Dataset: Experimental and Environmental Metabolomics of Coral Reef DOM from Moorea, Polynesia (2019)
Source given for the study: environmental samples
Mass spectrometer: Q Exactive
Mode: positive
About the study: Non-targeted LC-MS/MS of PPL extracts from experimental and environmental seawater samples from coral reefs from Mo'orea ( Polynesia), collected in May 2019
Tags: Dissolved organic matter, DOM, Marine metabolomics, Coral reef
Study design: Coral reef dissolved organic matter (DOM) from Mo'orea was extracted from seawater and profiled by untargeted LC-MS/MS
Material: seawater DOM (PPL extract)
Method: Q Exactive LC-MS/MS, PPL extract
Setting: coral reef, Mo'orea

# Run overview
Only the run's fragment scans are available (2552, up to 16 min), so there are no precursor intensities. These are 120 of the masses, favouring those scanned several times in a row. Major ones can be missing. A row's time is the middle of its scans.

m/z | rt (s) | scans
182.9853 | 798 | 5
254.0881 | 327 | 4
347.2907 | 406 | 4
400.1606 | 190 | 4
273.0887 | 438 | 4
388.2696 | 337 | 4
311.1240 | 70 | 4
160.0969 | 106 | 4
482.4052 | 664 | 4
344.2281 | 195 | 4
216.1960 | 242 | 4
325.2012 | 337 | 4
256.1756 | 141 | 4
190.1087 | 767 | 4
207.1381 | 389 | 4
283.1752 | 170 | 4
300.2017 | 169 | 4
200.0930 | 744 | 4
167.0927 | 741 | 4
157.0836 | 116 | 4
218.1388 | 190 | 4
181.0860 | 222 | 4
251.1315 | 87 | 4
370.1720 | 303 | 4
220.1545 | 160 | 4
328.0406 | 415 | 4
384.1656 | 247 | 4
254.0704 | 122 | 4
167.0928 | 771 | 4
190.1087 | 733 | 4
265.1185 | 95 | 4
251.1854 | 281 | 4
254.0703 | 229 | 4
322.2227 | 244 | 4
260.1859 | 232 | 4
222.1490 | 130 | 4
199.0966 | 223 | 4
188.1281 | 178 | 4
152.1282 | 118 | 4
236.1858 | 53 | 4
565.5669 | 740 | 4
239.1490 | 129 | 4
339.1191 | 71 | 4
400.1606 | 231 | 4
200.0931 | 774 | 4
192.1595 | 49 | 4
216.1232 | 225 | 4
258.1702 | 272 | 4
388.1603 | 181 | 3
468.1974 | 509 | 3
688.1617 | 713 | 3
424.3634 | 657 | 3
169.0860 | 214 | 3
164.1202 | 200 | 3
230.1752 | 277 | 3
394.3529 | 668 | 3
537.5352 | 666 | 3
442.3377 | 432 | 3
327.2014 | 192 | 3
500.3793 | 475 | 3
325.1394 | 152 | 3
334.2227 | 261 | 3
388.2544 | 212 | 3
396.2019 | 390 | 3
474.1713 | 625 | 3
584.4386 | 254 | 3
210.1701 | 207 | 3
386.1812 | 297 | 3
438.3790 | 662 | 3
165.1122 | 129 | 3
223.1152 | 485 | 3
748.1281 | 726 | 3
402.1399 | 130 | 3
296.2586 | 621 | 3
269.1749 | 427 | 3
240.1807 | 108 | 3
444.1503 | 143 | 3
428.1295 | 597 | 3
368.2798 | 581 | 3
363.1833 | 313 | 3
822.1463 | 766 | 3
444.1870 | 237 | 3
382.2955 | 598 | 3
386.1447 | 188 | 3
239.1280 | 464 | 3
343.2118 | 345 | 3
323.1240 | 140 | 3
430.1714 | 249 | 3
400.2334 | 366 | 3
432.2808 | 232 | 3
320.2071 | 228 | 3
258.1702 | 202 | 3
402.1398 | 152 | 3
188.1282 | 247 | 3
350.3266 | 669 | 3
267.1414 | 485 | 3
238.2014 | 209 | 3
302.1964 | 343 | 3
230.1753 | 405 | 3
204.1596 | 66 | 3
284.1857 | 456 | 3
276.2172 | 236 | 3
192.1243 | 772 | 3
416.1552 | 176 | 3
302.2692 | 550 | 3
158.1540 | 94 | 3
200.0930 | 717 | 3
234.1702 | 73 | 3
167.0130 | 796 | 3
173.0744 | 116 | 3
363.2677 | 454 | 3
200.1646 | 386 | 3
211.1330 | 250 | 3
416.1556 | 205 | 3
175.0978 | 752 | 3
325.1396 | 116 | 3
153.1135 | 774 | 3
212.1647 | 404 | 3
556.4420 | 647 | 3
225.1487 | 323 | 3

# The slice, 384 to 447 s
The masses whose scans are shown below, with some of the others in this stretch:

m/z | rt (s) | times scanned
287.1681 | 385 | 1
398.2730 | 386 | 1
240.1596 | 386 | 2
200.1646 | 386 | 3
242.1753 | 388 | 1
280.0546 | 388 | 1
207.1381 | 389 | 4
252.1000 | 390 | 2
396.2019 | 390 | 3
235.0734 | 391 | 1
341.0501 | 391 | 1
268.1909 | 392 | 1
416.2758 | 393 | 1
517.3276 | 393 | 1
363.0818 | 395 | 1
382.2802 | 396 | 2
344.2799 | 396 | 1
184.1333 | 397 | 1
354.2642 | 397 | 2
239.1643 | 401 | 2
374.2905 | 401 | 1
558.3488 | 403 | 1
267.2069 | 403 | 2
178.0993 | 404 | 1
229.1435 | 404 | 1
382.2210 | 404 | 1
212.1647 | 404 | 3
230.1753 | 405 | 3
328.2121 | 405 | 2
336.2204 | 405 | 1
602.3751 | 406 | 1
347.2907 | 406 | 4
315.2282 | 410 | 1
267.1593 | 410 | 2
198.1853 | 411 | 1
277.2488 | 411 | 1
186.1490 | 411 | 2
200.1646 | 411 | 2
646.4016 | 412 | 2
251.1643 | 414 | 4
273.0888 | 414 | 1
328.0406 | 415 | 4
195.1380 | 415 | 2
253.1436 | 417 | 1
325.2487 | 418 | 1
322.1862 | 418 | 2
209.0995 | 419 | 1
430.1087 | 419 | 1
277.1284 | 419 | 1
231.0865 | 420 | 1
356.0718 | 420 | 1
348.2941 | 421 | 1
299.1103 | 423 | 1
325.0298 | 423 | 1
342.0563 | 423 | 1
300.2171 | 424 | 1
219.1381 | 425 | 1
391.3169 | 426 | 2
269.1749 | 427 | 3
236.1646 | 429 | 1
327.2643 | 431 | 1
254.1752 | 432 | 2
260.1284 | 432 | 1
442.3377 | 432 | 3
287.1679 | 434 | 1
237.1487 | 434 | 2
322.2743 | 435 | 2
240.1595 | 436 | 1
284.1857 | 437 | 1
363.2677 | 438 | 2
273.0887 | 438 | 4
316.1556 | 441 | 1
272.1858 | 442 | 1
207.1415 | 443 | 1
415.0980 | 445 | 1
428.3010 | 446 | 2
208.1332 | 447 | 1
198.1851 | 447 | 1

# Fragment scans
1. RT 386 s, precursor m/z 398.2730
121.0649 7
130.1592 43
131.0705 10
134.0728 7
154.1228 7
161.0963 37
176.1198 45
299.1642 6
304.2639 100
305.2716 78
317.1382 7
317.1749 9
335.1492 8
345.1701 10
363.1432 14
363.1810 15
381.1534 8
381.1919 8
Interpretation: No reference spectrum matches. Formula candidates: C22H40NO3S+ 0.41. Fragments with one fitting formula: 154.1228 C9H16NO+, 131.0705 C6H11O3+, 130.1592 C8H20N+, 121.0649 C8H9O+.

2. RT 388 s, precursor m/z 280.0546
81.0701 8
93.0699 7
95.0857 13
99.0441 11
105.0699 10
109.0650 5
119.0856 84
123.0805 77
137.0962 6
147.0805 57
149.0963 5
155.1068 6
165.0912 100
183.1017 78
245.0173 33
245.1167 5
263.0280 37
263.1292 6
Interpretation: C10H19BrNO3+; most likely C10H15BrO3 as [M+NH4]+. No structure assigned.
Annotated peaks: 81.0701 C6H9+; 93.0699 C7H9+; 95.0857 C7H11+; 99.0441 C5H7O2+; 105.0699 C8H9+; 109.0650 C7H9O+; 119.0856 C9H11+; 123.0805 C8H11O+; 137.0962 C9H13O+; 147.0805 C10H11O+; 149.0963 C10H13O+; 155.1068 C9H15O2+; 245.0173 C10H14BrO2+; 263.0280 C10H16BrO3+

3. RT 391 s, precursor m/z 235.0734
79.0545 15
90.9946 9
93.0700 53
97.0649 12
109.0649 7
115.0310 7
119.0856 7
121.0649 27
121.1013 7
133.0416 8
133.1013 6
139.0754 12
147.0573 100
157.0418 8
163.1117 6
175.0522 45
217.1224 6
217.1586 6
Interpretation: Best ion formula, uncertain: C10H16ClO4+.
Annotated peaks: 79.0545 C6H7+; 90.9946 C3H4ClO+; 93.0700 C7H9+; 97.0649 C6H9O+; 109.0649 C7H9O+; 115.0310 C6H8Cl+; 119.0856 C9H11+; 121.0649 C8H9O+; 121.1013 C9H13+; 133.0416 C6H10ClO+; 133.1013 C10H13+; 139.0754 C8H11O2+; 147.0573 C7H12ClO+; 157.0418 C8H10ClO+; 175.0522 C8H12ClO2+

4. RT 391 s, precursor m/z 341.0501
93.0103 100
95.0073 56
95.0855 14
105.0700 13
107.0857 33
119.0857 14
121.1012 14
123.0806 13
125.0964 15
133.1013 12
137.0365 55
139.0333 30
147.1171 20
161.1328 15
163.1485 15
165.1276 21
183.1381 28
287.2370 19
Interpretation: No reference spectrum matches. No confident formula. Fragments with one fitting formula: 133.1013 C10H13+, 125.0964 C8H13O+, 123.0806 C8H11O+, 121.1012 C9H13+, 119.0857 C9H11+, 107.0857 C8H11+, 105.0700 C8H9+, 95.0855 C7H11+.

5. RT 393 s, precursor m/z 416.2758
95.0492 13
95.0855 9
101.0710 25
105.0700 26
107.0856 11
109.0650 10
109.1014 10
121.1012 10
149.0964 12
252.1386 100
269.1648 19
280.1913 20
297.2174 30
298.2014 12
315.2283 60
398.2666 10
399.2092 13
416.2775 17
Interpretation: C20H38N3O6+; most likely C20H37N3O6 as [M+H]+. No structure assigned. A better scan would help confirm this.
Annotated peaks: 95.0492 C6H7O+; 95.0855 C7H11+; 101.0710 C4H9N2O+; 105.0700 C8H9+; 107.0856 C8H11+; 109.0650 C7H9O+; 109.1014 C8H13+; 121.1012 C9H13+; 149.0964 C10H13O+; 269.1648 C17H21N2O+; 280.1913 C16H26NO3+; 297.2174 C16H29N2O3+; 298.2014 C16H28NO4+; 315.2283 C16H31N2O4+; 398.2666 C20H36N3O5+; 416.2775 C20H38N3O6+ (precursor)

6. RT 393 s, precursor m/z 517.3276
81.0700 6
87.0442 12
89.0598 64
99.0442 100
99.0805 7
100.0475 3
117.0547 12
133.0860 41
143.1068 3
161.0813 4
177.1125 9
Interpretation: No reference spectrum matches. No confident formula. Fragments with one fitting formula: 133.0860 C6H13O3+, 117.0547 C5H9O3+, 99.0805 C6H11O+, 99.0442 C5H7O2+, 89.0598 C4H9O2+, 87.0442 C4H7O2+, 81.0700 C6H9+. Often a marker: 133.0860 (polyethylene glycol unit), 89.0598 (polyethylene glycol unit); isomers are possible.

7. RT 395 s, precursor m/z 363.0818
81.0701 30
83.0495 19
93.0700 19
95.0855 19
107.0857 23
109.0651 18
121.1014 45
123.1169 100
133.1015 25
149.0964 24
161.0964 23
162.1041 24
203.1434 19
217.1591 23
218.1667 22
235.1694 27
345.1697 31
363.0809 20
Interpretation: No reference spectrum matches. No confident formula. Fragments with one fitting formula: 149.0964 C10H13O+, 133.1015 C10H13+, 123.1169 C9H15+, 121.1014 C9H13+, 109.0651 C7H9O+, 107.0857 C8H11+, 95.0855 C7H11+, 93.0700 C7H9+, 83.0495 C5H7O+, 81.0701 C6H9+.

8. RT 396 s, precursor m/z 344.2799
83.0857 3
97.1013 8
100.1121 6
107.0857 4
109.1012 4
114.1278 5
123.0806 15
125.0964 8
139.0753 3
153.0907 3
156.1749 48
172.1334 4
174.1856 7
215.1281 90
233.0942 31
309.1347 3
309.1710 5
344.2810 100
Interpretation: Best ion formula, uncertain: C19H38NO4+.
Annotated peaks: 97.1013 C7H13+; 100.1121 C6H14N+; 107.0857 C8H11+; 109.1012 C8H13+; 114.1278 C7H16N+; 123.0806 C8H11O+; 125.0964 C8H13O+; 156.1749 C10H22N+; 172.1334 C9H18NO2+; 174.1856 C10H24NO+; 215.1281 C11H19O4+; 344.2810 C19H38NO4+ (precursor)

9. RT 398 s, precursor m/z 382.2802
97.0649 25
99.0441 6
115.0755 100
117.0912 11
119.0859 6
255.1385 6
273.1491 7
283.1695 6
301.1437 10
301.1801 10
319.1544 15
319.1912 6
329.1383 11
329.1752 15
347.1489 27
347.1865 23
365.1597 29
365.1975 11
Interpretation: C18H40NO7+; most likely C18H36O7 as [M+NH4]+. No structure assigned. Much of the strong signal is not assigned to this ion.

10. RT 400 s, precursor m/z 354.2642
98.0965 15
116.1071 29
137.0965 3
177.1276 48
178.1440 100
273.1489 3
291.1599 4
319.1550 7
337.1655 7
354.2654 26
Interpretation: C20H36NO4+; most likely C20H35NO4 as [M+H]+. No structure assigned. Class: Benzene and substituted derivatives.
Annotated peaks: 98.0965 C6H12N+; 116.1071 C6H14NO+; 177.1276 C12H17O+; 178.1440 C8H20NO3+; 354.2654 C20H36NO4+ (precursor)

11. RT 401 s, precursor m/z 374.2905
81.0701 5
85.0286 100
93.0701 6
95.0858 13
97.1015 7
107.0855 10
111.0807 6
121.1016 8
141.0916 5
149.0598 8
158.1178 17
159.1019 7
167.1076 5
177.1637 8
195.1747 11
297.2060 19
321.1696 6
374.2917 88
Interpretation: A weak lead: CAR 13:0;O, C20H39NO5, [M+H]+.
Annotated peaks: 81.0701 C6H9+; 85.0286 C4H5O2+; 93.0701 C7H9+; 95.0858 C7H11+; 97.1015 C7H13+; 107.0855 C8H11+; 111.0807 C7H11O+; 121.1016 C9H13+; 141.0916 C8H13O2+; 149.0598 C9H9O2+; 158.1178 C8H16NO2+; 159.1019 C8H15O3+; 167.1076 C10H15O2+; 177.1637 C13H21+; 195.1747 C13H23O+; 297.2060 C17H29O4+; 374.2917 C20H40NO5+ (precursor)

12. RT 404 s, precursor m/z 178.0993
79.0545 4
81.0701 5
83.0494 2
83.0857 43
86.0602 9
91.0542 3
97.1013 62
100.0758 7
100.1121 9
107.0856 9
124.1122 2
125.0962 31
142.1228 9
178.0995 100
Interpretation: Tentatively 8-chlorooctanamide, NC(=O)CCCCCCCCl (C8H16ClNO, [M+H]+). Class: Fatty Acyls.
Annotated peaks: 79.0545 C6H7+; 81.0701 C6H9+; 83.0857 C6H11+; 86.0602 C4H8NO+; 97.1013 C7H13+; 100.0758 C5H10NO+; 100.1121 C6H14N+; 142.1228 C8H16NO+; 178.0995 C8H17ClNO+ (precursor)
Structure candidates for C8H16ClNO [M+H]+, most likely first: 8-chlorooctanamide, NC(=O)CCCCCCCCl 0.64; other 0.36

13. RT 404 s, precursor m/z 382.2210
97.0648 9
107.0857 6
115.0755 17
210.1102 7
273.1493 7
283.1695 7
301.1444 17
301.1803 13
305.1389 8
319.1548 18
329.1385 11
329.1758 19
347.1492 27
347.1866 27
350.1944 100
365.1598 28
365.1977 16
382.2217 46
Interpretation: Best ion formula, uncertain: C20H32NO6+. A better scan would help confirm this.

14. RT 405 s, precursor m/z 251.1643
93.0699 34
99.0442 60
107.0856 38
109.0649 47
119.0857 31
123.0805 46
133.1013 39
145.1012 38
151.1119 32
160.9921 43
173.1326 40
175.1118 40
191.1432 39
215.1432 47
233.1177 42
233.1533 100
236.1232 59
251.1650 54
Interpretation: C15H23O3+; most likely C15H22O3 as [M+H]+. No structure assigned.
Annotated peaks: 93.0699 C7H9+; 99.0442 C5H7O2+; 107.0856 C8H11+; 109.0649 C7H9O+; 119.0857 C9H11+; 123.0805 C8H11O+; 133.1013 C10H13+; 145.1012 C11H13+; 151.1119 C10H15O+; 173.1326 C13H17+; 175.1118 C12H15O+; 191.1432 C13H19O+; 215.1432 C15H19O+; 233.1533 C15H21O2+; 251.1650 C15H23O3+ (precursor)

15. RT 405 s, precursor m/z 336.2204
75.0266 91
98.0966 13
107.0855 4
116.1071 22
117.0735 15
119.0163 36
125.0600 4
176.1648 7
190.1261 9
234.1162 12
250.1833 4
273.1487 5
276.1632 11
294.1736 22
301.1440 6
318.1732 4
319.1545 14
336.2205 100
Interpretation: Best ion formula, uncertain: C16H34NO4S+.
Annotated peaks: 75.0266 C3H7S+; 98.0966 C6H12N+; 107.0855 C8H11+; 116.1071 C6H14NO+; 117.0735 C6H13S+; 119.0163 C4H7O2S+; 176.1648 C9H22NO2+; 190.1261 C9H20NOS+; 234.1162 C10H20NO3S+; 250.1833 C12H28NO2S+; 276.1632 C13H26NO3S+; 294.1736 C13H28NO4S+; 336.2205 C16H34NO4S+ (precursor)

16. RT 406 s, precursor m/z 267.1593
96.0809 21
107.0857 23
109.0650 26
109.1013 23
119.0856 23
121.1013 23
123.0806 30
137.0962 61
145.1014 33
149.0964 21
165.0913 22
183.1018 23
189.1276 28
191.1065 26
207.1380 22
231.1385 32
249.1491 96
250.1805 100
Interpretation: Ion formula C15H23O4+; adduct and structure open.
Annotated peaks: 107.0857 C8H11+; 109.0650 C7H9O+; 109.1013 C8H13+; 119.0856 C9H11+; 121.1013 C9H13+; 123.0806 C8H11O+; 137.0962 C9H13O+; 145.1014 C11H13+; 149.0964 C10H13O+; 165.0913 C10H13O2+; 183.1018 C10H15O3+; 189.1276 C13H17O+; 191.1065 C12H15O2+; 207.1380 C13H19O2+; 231.1385 C15H19O2+; 249.1491 C15H21O3+

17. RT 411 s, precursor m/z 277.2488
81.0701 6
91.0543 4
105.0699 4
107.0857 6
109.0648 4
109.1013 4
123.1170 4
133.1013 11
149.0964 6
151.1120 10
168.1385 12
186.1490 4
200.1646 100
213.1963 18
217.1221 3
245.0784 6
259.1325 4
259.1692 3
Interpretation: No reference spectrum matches. Formula candidates: C14H33N2O3+ 0.27.

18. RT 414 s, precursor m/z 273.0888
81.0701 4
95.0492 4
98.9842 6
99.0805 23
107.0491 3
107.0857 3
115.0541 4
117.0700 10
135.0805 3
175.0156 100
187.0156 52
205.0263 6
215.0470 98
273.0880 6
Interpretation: Best ion formula, uncertain: C12H18O5P+.
Annotated peaks: 95.0492 C6H7O+; 98.9842 H4O4P+; 99.0805 C6H11O+; 117.0700 C9H9+; 175.0156 C6H8O4P+; 187.0156 C7H8O4P+; 205.0263 C7H10O5P+; 215.0470 C9H12O4P+; 273.0880 C12H18O5P+ (precursor)

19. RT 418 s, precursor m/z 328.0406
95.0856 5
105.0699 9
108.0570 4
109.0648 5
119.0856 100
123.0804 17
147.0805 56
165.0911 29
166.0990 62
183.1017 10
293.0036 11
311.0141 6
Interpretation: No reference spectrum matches. Formula candidates: C14H15ClNO4S+ 0.39. Losses from the precursor: H2O + NH3 to 293.0036. Fragments with one fitting formula: 123.0804 C8H11O+, 119.0856 C9H11+, 109.0648 C7H9O+, 105.0699 C8H9+.

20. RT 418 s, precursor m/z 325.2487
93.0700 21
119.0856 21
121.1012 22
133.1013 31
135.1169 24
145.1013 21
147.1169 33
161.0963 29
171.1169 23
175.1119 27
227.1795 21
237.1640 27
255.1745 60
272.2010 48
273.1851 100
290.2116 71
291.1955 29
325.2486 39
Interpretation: C18H33N2O3+; most likely C18H32N2O3 as [M+H]+. No structure assigned. A better scan would help confirm this.
Annotated peaks: 93.0700 C7H9+; 119.0856 C9H11+; 121.1012 C9H13+; 133.1013 C10H13+; 135.1169 C10H15+; 145.1013 C11H13+; 147.1169 C11H15+; 161.0963 C11H13O+; 171.1169 C13H15+; 175.1119 C12H15O+; 227.1795 C17H23+; 272.2010 C18H26NO+; 290.2116 C18H28NO2+; 325.2486 C18H33N2O3+ (precursor)

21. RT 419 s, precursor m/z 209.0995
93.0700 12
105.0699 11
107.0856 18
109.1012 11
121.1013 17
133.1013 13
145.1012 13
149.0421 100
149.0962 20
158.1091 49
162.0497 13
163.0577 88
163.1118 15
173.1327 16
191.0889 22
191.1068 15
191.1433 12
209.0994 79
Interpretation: C12H17OS+; most likely C12H16OS as [M+H]+. No structure assigned.
Annotated peaks: 93.0700 C7H9+; 105.0699 C8H9+; 107.0856 C8H11+; 109.1012 C8H13+; 121.1013 C9H13+; 133.1013 C10H13+; 145.1012 C11H13+; 149.0421 C9H9S+; 149.0962 C10H13O+; 158.1091 C12H14+•; 162.0497 C10H10S+•; 163.0577 C10H11S+; 163.1118 C11H15O+; 191.0889 C12H15S+; 209.0994 C12H17OS+ (precursor)

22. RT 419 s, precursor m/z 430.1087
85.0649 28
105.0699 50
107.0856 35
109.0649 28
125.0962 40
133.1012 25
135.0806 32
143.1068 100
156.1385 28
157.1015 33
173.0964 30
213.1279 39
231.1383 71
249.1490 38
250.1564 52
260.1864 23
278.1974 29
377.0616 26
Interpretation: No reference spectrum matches. Formula candidates: C12H26NNaO12P+ 0.22. Fragments with one fitting formula: 157.1015 C12H13+, 156.1385 C9H18NO+, 143.1068 C8H15O2+, 135.0806 C9H11O+, 133.1012 C10H13+, 125.0962 C8H13O+, 109.0649 C7H9O+, 107.0856 C8H11+, 105.0699 C8H9+, 85.0649 C5H9O+.

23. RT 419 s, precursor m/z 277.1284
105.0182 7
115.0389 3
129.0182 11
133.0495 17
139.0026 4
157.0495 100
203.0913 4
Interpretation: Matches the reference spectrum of Triethyl citrate. Formula C12H20O7, ion [M+H]+, structure CCOC(=O)CC(O)(CC(=O)OCC)C(=O)OCC. Belongs to Organic acids and derivatives > Carboxylic acids and derivatives.
Annotated peaks: 105.0182 C3H5O4+; 115.0389 C5H7O3+; 129.0182 C5H5O4+; 133.0495 C5H9O4+; 157.0495 C7H9O4+; 203.0913 C9H15O5+

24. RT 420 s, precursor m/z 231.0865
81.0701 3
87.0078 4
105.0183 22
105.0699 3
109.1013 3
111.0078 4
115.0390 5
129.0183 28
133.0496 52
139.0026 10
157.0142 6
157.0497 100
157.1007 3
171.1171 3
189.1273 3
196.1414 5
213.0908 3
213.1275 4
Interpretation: C10H15O6+; most likely C10H14O6 as [M+H]+. No structure assigned.
Annotated peaks: 105.0183 C3H5O4+; 111.0078 C5H3O3+; 115.0390 C5H7O3+; 129.0183 C5H5O4+; 133.0496 C5H9O4+; 157.0142 C6H5O5+; 157.0497 C7H9O4+
Structure candidates, most likely first: 5-ethoxy-3-ethoxycarbonyl-3-hydroxy-5-oxopentanoic acid, CCOC(=O)CC(O)(CC(=O)O)C(=O)OCC as [M+H-H2O]+ 0.07; CCOC(=O)CC(=O)CC(=O)C(=O)OCC as [M+H]+ (in silico) 0.06; CCOC(=O)CC(O)(CC(=O)OCC)C(=O)O as [M+H-H2O]+ 0.05; other 0.82

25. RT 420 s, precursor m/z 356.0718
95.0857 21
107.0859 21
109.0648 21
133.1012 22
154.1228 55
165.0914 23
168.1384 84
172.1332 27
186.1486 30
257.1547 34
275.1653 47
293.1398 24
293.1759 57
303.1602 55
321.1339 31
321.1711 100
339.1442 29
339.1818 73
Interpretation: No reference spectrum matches. No confident formula. Fragments with one fitting formula: 154.1228 C9H16NO+, 133.1012 C10H13+, 109.0648 C7H9O+, 107.0859 C8H11+, 95.0857 C7H11+.

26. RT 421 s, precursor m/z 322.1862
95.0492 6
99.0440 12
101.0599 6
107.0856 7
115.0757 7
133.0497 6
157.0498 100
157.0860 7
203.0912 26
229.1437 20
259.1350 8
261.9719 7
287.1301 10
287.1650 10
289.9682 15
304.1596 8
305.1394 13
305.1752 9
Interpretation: C14H28NO7+; most likely C14H24O7 as [M+NH4]+. No structure assigned.
Annotated peaks: 95.0492 C6H7O+; 99.0440 C5H7O2+; 101.0599 C5H9O2+; 107.0856 C8H11+; 115.0757 C6H11O2+; 133.0497 C5H9O4+; 157.0498 C7H9O4+; 157.0860 C8H13O3+; 203.0912 C9H15O5+; 229.1437 C12H21O4+

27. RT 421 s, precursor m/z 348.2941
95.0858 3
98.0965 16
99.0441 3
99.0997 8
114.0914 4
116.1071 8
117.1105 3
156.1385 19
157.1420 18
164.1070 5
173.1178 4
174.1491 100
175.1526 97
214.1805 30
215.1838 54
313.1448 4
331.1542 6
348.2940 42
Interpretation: Best ion formula, uncertain: C18H39N2O4+. The selected precursor is its M+1 isotope peak.

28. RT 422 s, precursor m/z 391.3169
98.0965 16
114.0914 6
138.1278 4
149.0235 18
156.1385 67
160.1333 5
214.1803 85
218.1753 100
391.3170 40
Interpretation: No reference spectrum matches. Formula candidates: C20H43N2O5+ 0.87. Under C20H43N2O5+: assigned ions: 218.1753 C11H24NO3+, 214.1803 C12H24NO2+, 160.1333 C8H18NO2+, 156.1385 C9H18NO+, 138.1278 C9H16N+, 114.0914 C6H12NO+, 98.0965 C6H12N+.

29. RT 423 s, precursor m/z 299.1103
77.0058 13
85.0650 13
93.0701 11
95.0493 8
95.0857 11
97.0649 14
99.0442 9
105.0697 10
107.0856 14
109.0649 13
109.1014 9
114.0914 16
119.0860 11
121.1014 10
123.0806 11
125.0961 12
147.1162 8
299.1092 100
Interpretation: Elutes with scan 23, and the two masses fit one molecule, C12H20O7, as [M+H]+ there and [M+Na]+ here. So this ion is probably C12H20NaO7+.
Annotated peaks: 85.0650 C5H9O+; 93.0701 C7H9+; 95.0493 C6H7O+; 95.0857 C7H11+; 97.0649 C6H9O+; 99.0442 C5H7O2+; 105.0697 C8H9+; 107.0856 C8H11+; 109.0649 C7H9O+; 109.1014 C8H13+; 119.0860 C9H11+; 121.1014 C9H13+; 123.0806 C8H11O+; 125.0961 C8H13O+; 147.1162 C11H15+; 299.1092 C12H20NaO7+ (precursor)

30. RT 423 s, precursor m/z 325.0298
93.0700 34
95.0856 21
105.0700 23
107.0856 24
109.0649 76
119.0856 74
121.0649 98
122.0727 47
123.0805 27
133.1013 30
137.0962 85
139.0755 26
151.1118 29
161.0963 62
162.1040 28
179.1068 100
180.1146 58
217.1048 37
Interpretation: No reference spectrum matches. No confident formula. Fragments with one fitting formula: 123.0805 C8H11O+, 121.0649 C8H9O+, 119.0856 C9H11+, 109.0649 C7H9O+, 107.0856 C8H11+, 105.0700 C8H9+, 95.0856 C7H11+, 93.0700 C7H9+.

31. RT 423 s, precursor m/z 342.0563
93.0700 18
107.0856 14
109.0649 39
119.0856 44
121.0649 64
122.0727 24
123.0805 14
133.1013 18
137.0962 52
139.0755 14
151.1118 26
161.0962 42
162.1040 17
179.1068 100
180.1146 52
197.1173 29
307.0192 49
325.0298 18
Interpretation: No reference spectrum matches. Formula candidates: C15H17ClNO4S+ 0.41. Losses from the precursor: NH3 to 325.0298, H2O + NH3 to 307.0192. Fragments with one fitting formula: 139.0755 C8H11O2+, 137.0962 C9H13O+, 133.1013 C10H13+, 123.0805 C8H11O+, 121.0649 C8H9O+, 119.0856 C9H11+, 109.0649 C7H9O+, 107.0856 C8H11+, 93.0700 C7H9+.

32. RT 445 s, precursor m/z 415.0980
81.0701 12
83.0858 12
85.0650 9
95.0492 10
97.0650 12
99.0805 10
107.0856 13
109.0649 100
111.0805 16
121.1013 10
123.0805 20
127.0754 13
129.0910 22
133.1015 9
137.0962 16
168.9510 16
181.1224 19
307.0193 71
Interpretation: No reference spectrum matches. Formula candidates: C16H19N2O11+ 0.53. The first would be C16H18N2O11 as [M+H]+. Under C16H19N2O11+: peaks explained: 137.0962 C9H13O+, 133.1015 C10H13+, 129.0910 C7H13O2+, 127.0754 C7H11O2+, 123.0805 C8H11O+, 121.1013 C9H13+, 111.0805 C7H11O+, 109.0649 C7H9O+, 107.0856 C8H11+, 99.0805 C6H11O+, 97.0650 C6H9O+, 95.0492 C6H7O+, 85.0650 C5H9O+, 83.0858 C6H11+, 81.0701 C6H9+.

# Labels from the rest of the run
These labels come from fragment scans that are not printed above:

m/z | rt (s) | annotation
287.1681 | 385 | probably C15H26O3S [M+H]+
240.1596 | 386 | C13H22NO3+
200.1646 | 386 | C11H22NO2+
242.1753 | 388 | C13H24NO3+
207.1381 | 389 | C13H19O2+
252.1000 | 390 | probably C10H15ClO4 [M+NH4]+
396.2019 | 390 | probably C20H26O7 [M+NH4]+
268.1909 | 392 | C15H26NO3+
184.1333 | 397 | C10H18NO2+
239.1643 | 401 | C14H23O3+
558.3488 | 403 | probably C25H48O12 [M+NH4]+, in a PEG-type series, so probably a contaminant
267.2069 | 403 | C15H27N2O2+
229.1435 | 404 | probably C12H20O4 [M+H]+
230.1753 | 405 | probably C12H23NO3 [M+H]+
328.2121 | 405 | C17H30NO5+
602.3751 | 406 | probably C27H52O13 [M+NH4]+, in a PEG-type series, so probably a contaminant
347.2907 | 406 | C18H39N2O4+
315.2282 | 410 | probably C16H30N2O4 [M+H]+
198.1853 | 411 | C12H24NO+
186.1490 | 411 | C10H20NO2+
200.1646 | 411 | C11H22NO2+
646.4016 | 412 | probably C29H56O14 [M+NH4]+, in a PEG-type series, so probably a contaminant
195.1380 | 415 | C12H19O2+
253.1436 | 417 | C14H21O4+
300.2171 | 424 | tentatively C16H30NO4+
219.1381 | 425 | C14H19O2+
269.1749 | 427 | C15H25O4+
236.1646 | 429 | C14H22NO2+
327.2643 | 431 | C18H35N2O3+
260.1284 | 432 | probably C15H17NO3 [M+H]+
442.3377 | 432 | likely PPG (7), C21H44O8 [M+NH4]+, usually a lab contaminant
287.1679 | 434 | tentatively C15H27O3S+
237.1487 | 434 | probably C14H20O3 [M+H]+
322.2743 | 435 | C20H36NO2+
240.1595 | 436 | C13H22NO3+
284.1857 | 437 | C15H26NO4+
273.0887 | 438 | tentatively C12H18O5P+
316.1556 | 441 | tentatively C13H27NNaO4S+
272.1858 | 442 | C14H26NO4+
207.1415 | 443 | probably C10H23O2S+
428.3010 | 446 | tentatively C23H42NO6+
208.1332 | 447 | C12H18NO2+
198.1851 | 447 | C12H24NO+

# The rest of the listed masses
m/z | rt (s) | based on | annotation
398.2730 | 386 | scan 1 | unassigned
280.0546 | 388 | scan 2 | probably C10H15BrO3 [M+NH4]+
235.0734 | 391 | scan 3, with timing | probably [M+H]+ of the molecule that gives 252.1000 (C10H15ClO4)
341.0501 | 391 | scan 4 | unassigned
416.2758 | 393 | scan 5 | probably C20H37N3O6 [M+H]+
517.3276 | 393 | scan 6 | unassigned
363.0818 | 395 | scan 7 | unassigned
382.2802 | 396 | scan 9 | probably C18H36O7 [M+NH4]+ (the spectrum may be mixed)
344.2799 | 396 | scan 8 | tentatively C19H38NO4+
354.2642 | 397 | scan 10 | probably C20H35NO4 [M+H]+
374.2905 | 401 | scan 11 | tentatively CAR 13:0;O, C20H39NO5 [M+H]+
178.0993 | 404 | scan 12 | tentatively 8-chlorooctanamide, C8H16ClNO [M+H]+
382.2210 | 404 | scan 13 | tentatively C20H32NO6+
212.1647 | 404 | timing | probably [M+H-H2O]+ of the molecule that gives 230.1753 (C12H23NO3)
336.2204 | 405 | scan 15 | tentatively C16H34NO4S+
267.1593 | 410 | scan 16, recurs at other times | C15H23O4+ (perhaps background, or a peak's tail)
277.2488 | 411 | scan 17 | unassigned
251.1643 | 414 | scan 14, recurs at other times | probably C15H22O3 [M+H]+ (perhaps background, or a peak's tail)
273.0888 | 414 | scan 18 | tentatively C12H18O5P+
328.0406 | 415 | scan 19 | unassigned
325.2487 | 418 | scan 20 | probably C18H32N2O3 [M+H]+
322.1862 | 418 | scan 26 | probably C14H24O7 [M+NH4]+
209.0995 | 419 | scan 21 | probably C12H16OS [M+H]+
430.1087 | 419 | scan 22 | unassigned
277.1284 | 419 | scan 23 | putatively Triethyl citrate, C12H20O7 [M+H]+, usually a lab contaminant
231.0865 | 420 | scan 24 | probably C10H14O6 [M+H]+
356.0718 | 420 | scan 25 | unassigned
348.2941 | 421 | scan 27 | perhaps an isotope peak of C18H39N2O4+
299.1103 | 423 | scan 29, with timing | probably [M+Na]+ of the molecule that gives 277.1284 (putatively Triethyl citrate), usually a lab contaminant
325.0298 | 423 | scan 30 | unassigned
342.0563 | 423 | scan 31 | unassigned
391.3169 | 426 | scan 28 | unassigned
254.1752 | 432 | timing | probably [M+NH4]+ of the molecule that gives 237.1487 (C14H20O3)
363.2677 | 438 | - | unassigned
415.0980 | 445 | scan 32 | unassigned

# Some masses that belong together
- At 390 s, 2 masses probably come from one molecule, C10H15ClO4: 252.1000 [M+NH4]+ and 235.0734 [M+H]+.
- At 405 s, 2 masses probably come from one molecule, C12H23NO3: 230.1753 [M+H]+ and 212.1647 [M+H-H2O]+.
- At 419 s, 2 masses probably come from one molecule, putatively Triethyl citrate (C12H20O7), usually a lab contaminant: 277.1284 [M+H]+ and 299.1103 [M+Na]+.
- At 434 s, 2 masses probably come from one molecule, C14H20O3: 237.1487 [M+H]+ and 254.1752 [M+NH4]+.